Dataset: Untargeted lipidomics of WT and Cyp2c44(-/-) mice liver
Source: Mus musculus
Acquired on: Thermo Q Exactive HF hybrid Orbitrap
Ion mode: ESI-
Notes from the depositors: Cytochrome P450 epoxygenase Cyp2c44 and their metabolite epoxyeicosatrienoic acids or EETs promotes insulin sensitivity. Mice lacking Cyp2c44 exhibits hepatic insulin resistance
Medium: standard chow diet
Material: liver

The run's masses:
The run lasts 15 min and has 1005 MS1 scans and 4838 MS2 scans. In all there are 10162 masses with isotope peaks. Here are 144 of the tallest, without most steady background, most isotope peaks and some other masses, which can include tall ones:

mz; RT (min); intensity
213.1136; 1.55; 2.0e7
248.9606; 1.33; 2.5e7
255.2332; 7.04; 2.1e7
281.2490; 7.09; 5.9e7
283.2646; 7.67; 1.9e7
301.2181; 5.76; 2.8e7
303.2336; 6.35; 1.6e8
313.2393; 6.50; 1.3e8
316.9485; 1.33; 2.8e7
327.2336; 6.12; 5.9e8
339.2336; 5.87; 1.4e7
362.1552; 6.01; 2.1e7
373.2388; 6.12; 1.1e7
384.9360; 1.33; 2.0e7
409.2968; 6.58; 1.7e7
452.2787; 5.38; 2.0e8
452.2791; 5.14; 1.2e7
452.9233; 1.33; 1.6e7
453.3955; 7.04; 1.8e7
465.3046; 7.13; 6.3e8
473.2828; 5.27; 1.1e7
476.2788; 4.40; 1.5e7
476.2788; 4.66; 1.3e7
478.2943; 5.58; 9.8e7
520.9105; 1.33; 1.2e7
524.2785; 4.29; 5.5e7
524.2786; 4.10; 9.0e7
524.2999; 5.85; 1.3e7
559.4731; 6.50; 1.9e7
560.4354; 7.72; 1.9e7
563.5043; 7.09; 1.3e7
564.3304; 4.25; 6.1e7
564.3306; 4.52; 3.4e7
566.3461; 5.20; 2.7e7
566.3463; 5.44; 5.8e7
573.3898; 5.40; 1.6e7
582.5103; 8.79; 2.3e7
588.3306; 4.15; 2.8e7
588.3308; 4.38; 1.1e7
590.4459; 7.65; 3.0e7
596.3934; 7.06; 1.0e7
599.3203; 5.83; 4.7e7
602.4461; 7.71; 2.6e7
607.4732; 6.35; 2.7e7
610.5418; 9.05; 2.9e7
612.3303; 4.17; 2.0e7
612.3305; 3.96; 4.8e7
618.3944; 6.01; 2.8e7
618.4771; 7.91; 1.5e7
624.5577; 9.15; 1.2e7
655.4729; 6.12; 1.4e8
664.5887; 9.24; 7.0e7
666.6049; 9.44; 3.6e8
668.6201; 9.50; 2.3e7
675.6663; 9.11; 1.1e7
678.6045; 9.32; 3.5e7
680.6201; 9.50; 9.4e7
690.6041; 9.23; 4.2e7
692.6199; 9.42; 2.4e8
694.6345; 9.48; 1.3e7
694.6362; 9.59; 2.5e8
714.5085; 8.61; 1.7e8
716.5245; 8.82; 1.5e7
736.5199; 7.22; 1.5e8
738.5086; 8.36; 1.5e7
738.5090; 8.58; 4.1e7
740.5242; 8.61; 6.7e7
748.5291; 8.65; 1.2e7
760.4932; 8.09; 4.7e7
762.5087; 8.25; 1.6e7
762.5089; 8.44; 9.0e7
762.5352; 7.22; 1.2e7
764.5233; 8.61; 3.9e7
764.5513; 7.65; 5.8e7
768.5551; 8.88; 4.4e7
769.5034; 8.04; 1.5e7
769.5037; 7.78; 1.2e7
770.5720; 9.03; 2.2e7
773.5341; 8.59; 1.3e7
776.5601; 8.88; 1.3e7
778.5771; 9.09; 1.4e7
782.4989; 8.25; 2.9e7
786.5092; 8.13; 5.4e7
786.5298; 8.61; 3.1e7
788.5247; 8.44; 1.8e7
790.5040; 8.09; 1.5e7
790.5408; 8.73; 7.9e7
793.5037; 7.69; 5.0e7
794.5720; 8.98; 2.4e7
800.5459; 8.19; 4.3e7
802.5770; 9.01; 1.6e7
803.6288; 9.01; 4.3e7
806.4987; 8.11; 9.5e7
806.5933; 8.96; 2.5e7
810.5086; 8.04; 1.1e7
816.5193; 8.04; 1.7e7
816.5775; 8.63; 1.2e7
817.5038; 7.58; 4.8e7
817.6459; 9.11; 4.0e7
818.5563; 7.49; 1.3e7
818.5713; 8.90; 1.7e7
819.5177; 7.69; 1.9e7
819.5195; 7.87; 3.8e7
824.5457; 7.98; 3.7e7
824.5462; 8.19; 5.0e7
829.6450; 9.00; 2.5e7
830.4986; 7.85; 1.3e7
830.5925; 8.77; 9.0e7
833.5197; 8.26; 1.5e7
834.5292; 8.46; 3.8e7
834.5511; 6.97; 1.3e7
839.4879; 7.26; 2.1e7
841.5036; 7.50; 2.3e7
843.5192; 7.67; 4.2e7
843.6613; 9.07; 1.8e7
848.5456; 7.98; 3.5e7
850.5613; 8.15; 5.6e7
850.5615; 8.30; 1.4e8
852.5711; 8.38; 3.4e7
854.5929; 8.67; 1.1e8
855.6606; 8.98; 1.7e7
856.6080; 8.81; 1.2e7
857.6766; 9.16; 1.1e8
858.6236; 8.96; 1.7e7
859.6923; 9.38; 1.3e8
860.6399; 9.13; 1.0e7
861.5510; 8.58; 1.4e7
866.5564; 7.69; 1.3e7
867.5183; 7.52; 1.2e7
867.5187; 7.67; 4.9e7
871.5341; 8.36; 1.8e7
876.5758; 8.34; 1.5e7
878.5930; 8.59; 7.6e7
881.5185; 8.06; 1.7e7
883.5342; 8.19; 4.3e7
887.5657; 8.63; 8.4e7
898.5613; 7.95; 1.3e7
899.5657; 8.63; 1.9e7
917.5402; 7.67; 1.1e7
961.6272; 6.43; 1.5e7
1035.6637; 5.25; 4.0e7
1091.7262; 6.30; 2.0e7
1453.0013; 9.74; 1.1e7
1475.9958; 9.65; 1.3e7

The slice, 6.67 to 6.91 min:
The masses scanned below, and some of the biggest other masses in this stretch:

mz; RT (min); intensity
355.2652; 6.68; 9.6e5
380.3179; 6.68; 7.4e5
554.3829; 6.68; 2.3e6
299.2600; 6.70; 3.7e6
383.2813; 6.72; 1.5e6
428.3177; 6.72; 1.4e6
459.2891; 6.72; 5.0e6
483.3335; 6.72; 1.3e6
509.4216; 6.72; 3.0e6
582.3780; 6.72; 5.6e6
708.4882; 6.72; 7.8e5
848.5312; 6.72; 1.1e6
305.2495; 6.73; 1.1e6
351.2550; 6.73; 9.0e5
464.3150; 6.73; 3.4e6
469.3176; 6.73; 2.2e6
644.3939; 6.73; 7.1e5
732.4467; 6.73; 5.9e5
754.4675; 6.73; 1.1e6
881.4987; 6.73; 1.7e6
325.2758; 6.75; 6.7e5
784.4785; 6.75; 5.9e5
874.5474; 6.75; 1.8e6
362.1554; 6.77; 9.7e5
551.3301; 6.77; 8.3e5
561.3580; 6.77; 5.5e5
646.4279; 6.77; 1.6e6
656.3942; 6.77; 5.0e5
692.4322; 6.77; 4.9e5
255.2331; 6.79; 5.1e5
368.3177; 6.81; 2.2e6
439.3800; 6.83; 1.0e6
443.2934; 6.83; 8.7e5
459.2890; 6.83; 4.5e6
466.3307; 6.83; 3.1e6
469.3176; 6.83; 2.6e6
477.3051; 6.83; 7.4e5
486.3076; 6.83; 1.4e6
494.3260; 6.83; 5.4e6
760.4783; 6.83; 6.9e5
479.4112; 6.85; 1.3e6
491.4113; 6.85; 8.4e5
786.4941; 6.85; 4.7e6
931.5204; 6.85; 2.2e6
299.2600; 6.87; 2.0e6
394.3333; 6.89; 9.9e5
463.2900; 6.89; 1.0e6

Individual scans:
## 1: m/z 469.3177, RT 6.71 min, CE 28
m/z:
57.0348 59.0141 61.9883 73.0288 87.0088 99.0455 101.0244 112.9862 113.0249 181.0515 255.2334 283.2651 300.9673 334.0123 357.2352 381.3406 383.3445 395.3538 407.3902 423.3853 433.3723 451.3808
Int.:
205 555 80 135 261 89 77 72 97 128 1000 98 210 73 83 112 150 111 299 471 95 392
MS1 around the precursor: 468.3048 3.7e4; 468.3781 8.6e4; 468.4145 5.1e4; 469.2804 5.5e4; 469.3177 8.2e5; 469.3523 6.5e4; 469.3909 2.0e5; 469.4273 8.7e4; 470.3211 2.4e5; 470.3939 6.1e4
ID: Ion formula probably C26H45O7-. Another ion of the same compound would help confirm this.
Fragment ions: 57.0348: C3H5O- | 59.0141: C2H3O2- | 73.0288: C3H5O2- | 87.0088: C3H3O3- | 99.0455: C5H7O2- | 101.0244: C4H5O3- | 113.0249: C5H5O3- | 181.0515: C9H9O4- | 255.2334: C16H31O2- | 283.2651: C18H35O2-

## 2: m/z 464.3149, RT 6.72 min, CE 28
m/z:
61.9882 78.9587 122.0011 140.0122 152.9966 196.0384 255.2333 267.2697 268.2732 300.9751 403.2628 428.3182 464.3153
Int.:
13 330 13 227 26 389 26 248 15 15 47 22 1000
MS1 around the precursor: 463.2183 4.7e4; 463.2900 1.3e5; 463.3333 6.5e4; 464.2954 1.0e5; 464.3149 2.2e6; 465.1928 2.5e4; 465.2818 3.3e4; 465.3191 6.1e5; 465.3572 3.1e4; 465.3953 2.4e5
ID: Ion formula C23H47NO6P-; adduct and structure open. Class: Glycerophospholipids.
Fragment ions: 78.9587: O3P- | 140.0122: C2H7NO4P- | 152.9966: C3H6O5P- | 196.0384: C5H11NO5P- | 255.2333: C16H31O2- | 267.2697: C18H35O- | 403.2628: C21H40O5P- | 464.3153: C23H47NO6P- (precursor)

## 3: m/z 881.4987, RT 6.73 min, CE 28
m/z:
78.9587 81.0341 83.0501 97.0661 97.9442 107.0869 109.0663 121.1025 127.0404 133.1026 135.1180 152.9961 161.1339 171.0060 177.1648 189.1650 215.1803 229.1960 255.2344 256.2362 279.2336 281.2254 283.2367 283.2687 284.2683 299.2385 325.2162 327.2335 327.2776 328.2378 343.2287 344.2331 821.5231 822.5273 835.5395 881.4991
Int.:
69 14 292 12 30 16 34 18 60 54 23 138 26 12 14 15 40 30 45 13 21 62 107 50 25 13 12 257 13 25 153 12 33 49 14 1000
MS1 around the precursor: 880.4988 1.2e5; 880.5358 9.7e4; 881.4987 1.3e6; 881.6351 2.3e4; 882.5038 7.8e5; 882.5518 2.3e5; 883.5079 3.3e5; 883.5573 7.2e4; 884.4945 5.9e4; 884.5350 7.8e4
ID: Ion formula probably C50H74O11P-.
Fragment ions: 78.9587: O3P- | 81.0341: C5H5O- | 83.0501: C5H7O- | 97.0661: C6H9O- | 107.0869: C8H11- | 109.0663: C7H9O- | 121.1025: C9H13- | 127.0404: C6H7O3- | 133.1026: C10H13- | 135.1180: C10H15- | 152.9961: C3H6O5P- | 161.1339: C12H17- | 171.0060: C3H8O6P- | 177.1648: C13H21- | 189.1650: C14H21- | 215.1803: C16H23- | 229.1960: C17H25- | 279.2336: C18H31O2- | 281.2254: C14H34O3P- | 299.2385: C21H31O- | 325.2162: C15H34O5P- | 327.2335: C22H31O2- | 343.2287: C22H31O3- | 881.4991: C50H74O11P- (precursor)

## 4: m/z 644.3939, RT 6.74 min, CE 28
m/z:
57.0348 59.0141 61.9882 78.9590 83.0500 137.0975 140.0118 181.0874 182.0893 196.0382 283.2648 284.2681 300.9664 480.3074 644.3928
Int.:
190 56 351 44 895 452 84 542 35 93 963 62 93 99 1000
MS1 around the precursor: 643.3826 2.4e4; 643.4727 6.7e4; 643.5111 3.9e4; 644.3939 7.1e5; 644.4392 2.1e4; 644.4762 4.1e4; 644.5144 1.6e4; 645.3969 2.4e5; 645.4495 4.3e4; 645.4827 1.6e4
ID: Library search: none. No formula scored well. Low-mass fragments fit 137.0975 C9H13O-, 83.0500 C5H7O-, 59.0141 C2H3O2-, 57.0348 C3H5O-.

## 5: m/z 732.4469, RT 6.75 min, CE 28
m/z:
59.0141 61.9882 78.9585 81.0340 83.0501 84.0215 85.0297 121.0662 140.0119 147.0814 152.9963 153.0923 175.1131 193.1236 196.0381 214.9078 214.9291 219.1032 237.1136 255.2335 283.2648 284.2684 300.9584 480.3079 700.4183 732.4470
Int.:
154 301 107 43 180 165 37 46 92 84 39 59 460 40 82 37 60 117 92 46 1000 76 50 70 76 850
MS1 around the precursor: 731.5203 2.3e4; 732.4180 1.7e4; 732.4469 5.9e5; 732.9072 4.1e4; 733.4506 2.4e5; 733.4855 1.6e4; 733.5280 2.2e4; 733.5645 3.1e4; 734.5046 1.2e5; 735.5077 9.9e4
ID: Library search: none. No formula scored well. Low-mass fragments fit 83.0501 C5H7O-, 59.0141 C2H3O2-.

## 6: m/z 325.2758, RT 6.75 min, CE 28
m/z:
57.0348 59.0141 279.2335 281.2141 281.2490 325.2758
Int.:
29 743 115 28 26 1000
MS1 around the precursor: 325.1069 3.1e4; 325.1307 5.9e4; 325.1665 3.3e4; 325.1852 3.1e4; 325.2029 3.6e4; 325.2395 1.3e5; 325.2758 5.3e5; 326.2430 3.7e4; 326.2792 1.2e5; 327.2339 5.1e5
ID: Tentatively the lipid FA 20:1;O (C20H38O3, [M-H]-).
Fragment ions: 59.0141: C2H3O2- | 279.2335: C18H31O2- | 325.2758: C20H37O3- (precursor)

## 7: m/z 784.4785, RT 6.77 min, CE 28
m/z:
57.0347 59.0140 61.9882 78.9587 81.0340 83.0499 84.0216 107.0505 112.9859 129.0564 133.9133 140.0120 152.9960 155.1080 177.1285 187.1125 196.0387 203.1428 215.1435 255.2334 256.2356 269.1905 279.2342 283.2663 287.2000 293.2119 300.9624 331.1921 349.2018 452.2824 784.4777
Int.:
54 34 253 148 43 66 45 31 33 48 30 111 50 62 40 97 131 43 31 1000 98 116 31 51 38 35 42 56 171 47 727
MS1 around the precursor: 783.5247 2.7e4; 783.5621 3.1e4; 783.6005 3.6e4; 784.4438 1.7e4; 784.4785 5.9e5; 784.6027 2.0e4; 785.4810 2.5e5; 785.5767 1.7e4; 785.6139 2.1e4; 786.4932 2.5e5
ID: Ion formula probably C41H71NO11P-.
Fragment ions: 57.0347: C3H5O- | 78.9587: O3P- | 81.0340: C5H5O- | 83.0499: C5H7O- | 129.0564: C6H9O3- | 140.0120: C2H7NO4P- | 152.9960: C3H6O5P- | 155.1080: C9H15O2- | 177.1285: C12H17O- | 187.1125: C13H15O- | 196.0387: C5H11NO5P- | 255.2334: C16H31O2- | 269.1905: C19H25O- | 331.1921: C20H27O4- | 349.2018: C20H29O5- | 784.4777: C41H71NO11P- (precursor)

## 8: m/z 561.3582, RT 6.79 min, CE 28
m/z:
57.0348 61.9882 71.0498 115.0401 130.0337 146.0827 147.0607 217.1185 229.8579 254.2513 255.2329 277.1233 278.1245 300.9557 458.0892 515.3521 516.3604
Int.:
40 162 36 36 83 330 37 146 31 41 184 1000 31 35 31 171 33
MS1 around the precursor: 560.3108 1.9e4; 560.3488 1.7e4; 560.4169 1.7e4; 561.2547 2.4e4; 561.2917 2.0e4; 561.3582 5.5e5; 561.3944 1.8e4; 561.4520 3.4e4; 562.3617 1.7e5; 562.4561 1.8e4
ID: Ion formula C28H53N2O7S-; adduct and structure open.
Fragment ions: 57.0348: C3H5O- | 130.0337: C5H8NOS- | 146.0827: C6H12NO3- | 255.2329: C16H31O2- | 515.3521: C27H51N2O5S-

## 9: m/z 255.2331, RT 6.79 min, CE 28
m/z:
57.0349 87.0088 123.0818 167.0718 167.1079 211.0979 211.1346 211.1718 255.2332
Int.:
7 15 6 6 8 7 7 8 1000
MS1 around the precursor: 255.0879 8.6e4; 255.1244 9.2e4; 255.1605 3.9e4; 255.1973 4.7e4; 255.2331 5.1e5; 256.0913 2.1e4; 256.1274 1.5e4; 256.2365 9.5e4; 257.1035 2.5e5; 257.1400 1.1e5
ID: Ion C16H31O2-, likely [M-H]- of C16H32O2; structure open.

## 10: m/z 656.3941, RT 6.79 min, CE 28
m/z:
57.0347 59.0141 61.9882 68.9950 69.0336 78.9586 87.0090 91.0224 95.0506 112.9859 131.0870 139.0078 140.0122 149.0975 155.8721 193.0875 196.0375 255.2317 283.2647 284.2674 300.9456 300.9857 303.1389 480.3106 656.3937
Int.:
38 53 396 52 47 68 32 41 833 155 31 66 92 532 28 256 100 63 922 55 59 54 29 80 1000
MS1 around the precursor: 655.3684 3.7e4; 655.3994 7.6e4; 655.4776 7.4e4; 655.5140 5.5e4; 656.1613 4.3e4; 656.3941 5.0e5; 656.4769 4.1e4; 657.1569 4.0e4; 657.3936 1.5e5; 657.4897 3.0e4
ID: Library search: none. No formula scored well. Low-mass fragments fit 149.0975 C10H13O-, 95.0506 C6H7O-, 59.0141 C2H3O2-.

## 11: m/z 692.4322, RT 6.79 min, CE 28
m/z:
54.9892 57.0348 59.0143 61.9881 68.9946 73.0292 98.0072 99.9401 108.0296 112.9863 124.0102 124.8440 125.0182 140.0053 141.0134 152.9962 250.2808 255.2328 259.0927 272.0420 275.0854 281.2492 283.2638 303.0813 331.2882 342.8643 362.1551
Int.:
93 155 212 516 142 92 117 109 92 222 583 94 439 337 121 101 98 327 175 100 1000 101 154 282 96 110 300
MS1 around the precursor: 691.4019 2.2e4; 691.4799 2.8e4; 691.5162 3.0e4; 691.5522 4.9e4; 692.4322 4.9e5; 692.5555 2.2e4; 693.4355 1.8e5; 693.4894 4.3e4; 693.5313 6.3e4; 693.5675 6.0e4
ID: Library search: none. No formula scored well. Low-mass fragments fit 73.0292 C3H5O2-, 59.0143 C2H3O2-, 57.0348 C3H5O-.

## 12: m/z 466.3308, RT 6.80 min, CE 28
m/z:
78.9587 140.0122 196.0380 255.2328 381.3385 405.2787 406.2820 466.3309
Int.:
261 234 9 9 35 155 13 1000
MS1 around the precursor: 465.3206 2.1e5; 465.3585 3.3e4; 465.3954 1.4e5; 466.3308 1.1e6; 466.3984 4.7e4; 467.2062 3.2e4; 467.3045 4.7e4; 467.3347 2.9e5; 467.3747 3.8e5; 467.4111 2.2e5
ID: Tentatively the lipid LPE O-18:0 (C23H50NO6P, [M-H]-).
Fragment ions: 78.9587: O3P- | 140.0122: C2H7NO4P- | 405.2787: C21H42O5P- | 466.3309: C23H49NO6P- (precursor)

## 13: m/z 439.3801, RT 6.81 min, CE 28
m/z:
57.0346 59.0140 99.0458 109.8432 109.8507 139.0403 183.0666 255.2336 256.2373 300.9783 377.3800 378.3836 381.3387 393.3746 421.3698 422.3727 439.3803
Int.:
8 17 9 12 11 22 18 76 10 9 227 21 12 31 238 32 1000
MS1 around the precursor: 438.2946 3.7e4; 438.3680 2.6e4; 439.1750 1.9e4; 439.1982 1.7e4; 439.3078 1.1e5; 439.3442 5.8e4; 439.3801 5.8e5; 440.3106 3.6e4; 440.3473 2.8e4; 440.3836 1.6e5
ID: Ion formula C27H51O4-; adduct and structure open.
Fragment ions: 59.0140: C2H3O2- | 139.0403: C7H7O3- | 255.2336: C16H31O2- | 377.3800: C26H49O- | 381.3387: C24H45O3- | 393.3746: C26H49O2- | 421.3698: C27H49O3- | 439.3803: C27H51O4- (precursor)

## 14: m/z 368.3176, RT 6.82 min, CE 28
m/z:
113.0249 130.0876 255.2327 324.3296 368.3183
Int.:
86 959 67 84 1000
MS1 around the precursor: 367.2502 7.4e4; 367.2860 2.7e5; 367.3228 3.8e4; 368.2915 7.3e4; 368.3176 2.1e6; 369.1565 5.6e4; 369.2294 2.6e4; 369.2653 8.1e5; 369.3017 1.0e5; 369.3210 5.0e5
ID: Ion C22H42NO3-, likely [M-H]- of C22H43NO3; structure open.
Fragment ions: 113.0249: C5H5O3- | 130.0876: C6H12NO2- | 255.2327: C16H31O2- | 368.3183: C22H42NO3- (precursor)

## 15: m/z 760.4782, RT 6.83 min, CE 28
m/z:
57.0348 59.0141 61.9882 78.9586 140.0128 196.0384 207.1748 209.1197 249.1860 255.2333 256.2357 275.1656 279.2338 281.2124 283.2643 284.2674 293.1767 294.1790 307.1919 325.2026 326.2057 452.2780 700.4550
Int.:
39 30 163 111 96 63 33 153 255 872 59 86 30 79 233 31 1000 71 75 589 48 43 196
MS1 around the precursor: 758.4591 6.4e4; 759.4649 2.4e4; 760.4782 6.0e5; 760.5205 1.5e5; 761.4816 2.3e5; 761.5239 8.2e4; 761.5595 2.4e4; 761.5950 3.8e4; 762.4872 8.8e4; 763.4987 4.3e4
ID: Ion formula C39H71NO11P-; adduct and structure open.
Fragment ions: 78.9586: O3P- | 140.0128: C2H7NO4P- | 196.0384: C5H11NO5P- | 249.1860: C16H25O2- | 255.2333: C16H31O2- | 275.1656: C17H23O3- | 281.2124: C17H29O3- | 283.2643: C18H35O2- | 293.1767: C17H25O4- | 307.1919: C18H27O4- | 325.2026: C18H29O5- | 452.2780: C21H43NO7P- | 700.4550: C37H67NO9P-

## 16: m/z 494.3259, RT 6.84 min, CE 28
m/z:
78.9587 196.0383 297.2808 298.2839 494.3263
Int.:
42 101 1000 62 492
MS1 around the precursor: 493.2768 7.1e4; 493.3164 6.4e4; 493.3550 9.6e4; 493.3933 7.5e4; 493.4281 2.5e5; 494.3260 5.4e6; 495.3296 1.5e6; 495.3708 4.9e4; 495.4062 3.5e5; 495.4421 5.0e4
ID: lysophosphatidylethanolamine; LPE 19:0; C24H50NO7P; [M-H]-.
Fragment ions: 78.9587: O3P- | 196.0383: C5H11NO5P- | 297.2808: C19H37O2- | 494.3263: C24H49NO7P- (precursor)

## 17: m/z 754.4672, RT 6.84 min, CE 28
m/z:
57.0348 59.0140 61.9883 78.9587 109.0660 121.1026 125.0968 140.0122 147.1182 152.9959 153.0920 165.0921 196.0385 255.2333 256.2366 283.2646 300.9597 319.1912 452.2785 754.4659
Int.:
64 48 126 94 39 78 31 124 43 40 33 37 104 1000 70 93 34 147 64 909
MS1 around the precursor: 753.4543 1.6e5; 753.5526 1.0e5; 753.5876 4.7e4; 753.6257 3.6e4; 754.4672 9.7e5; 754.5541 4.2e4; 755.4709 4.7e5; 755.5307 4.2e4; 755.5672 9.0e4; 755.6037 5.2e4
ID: Ion formula probably C40H69NO10P-. Class: Glycerophospholipids.
Fragment ions: 57.0348: C3H5O- | 59.0140: C2H3O2- | 78.9587: O3P- | 121.1026: C9H13- | 140.0122: C2H7NO4P- | 147.1182: C11H15- | 152.9959: C3H6O5P- | 196.0385: C5H11NO5P- | 255.2333: C16H31O2- | 283.2646: C18H35O2- | 319.1912: C19H27O4- | 452.2785: C21H43NO7P- | 754.4659: C40H69NO10P- (precursor)

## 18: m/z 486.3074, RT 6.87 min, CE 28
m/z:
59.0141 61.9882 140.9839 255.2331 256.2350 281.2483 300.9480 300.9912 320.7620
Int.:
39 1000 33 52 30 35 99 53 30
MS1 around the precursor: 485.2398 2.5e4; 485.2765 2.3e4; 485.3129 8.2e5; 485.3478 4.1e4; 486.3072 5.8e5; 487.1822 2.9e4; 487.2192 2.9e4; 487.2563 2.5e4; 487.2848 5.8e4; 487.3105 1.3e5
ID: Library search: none. Ranked ion formulas (unconfirmed): C25H44NO8-, score 0.85.

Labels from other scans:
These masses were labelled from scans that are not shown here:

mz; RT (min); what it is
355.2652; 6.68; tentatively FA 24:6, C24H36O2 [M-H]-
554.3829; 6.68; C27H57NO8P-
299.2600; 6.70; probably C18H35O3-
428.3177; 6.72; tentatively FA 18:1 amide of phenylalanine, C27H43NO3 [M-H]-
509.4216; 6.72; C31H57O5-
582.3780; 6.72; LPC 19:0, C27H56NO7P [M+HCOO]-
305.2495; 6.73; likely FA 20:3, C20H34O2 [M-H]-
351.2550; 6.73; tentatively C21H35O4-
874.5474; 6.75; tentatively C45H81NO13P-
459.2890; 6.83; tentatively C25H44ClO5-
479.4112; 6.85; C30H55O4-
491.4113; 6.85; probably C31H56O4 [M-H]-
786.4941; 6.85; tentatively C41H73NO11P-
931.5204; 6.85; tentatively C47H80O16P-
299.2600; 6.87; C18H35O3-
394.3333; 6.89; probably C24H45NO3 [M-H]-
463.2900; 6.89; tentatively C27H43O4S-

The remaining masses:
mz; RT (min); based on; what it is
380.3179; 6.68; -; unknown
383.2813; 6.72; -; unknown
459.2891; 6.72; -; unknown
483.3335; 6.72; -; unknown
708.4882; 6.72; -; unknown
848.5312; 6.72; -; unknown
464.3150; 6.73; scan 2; C23H47NO6P-
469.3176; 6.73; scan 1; tentatively C26H45O7-
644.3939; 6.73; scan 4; unknown
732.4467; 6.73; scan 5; unknown
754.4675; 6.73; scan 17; tentatively C40H69NO10P-
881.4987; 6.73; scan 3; tentatively C50H74O11P-
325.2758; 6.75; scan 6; tentatively FA 20:1;O, C20H38O3 [M-H]-
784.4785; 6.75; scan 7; tentatively C41H71NO11P-
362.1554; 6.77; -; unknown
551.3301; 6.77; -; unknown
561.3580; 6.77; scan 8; C28H53N2O7S-
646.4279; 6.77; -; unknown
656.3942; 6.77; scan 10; unknown
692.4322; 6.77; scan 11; unknown
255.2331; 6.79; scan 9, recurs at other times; probably C16H32O2 [M-H]- (perhaps background, or a peak's tail)
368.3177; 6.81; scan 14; probably C22H43NO3 [M-H]-
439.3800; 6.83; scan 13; C27H51O4-
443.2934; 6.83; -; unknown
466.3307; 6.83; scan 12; tentatively LPE O-18:0, C23H50NO6P [M-H]-
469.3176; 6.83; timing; probably [M+HCOO]- of the molecule that gives 459.2890 (tentatively C25H44O5)
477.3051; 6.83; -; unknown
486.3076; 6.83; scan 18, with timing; probably [M+NO3]- of the molecule that gives 459.2890 (tentatively C25H44O5)
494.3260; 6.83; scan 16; LPE 19:0, C24H50NO7P [M-H]-
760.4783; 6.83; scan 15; C39H71NO11P-

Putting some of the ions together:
- At 6.83 min, 3 masses probably come from one molecule, C25H44O5: 459.2890 [M+Cl]-, 469.3176 [M+HCOO]- and 486.3076 [M+NO3]-.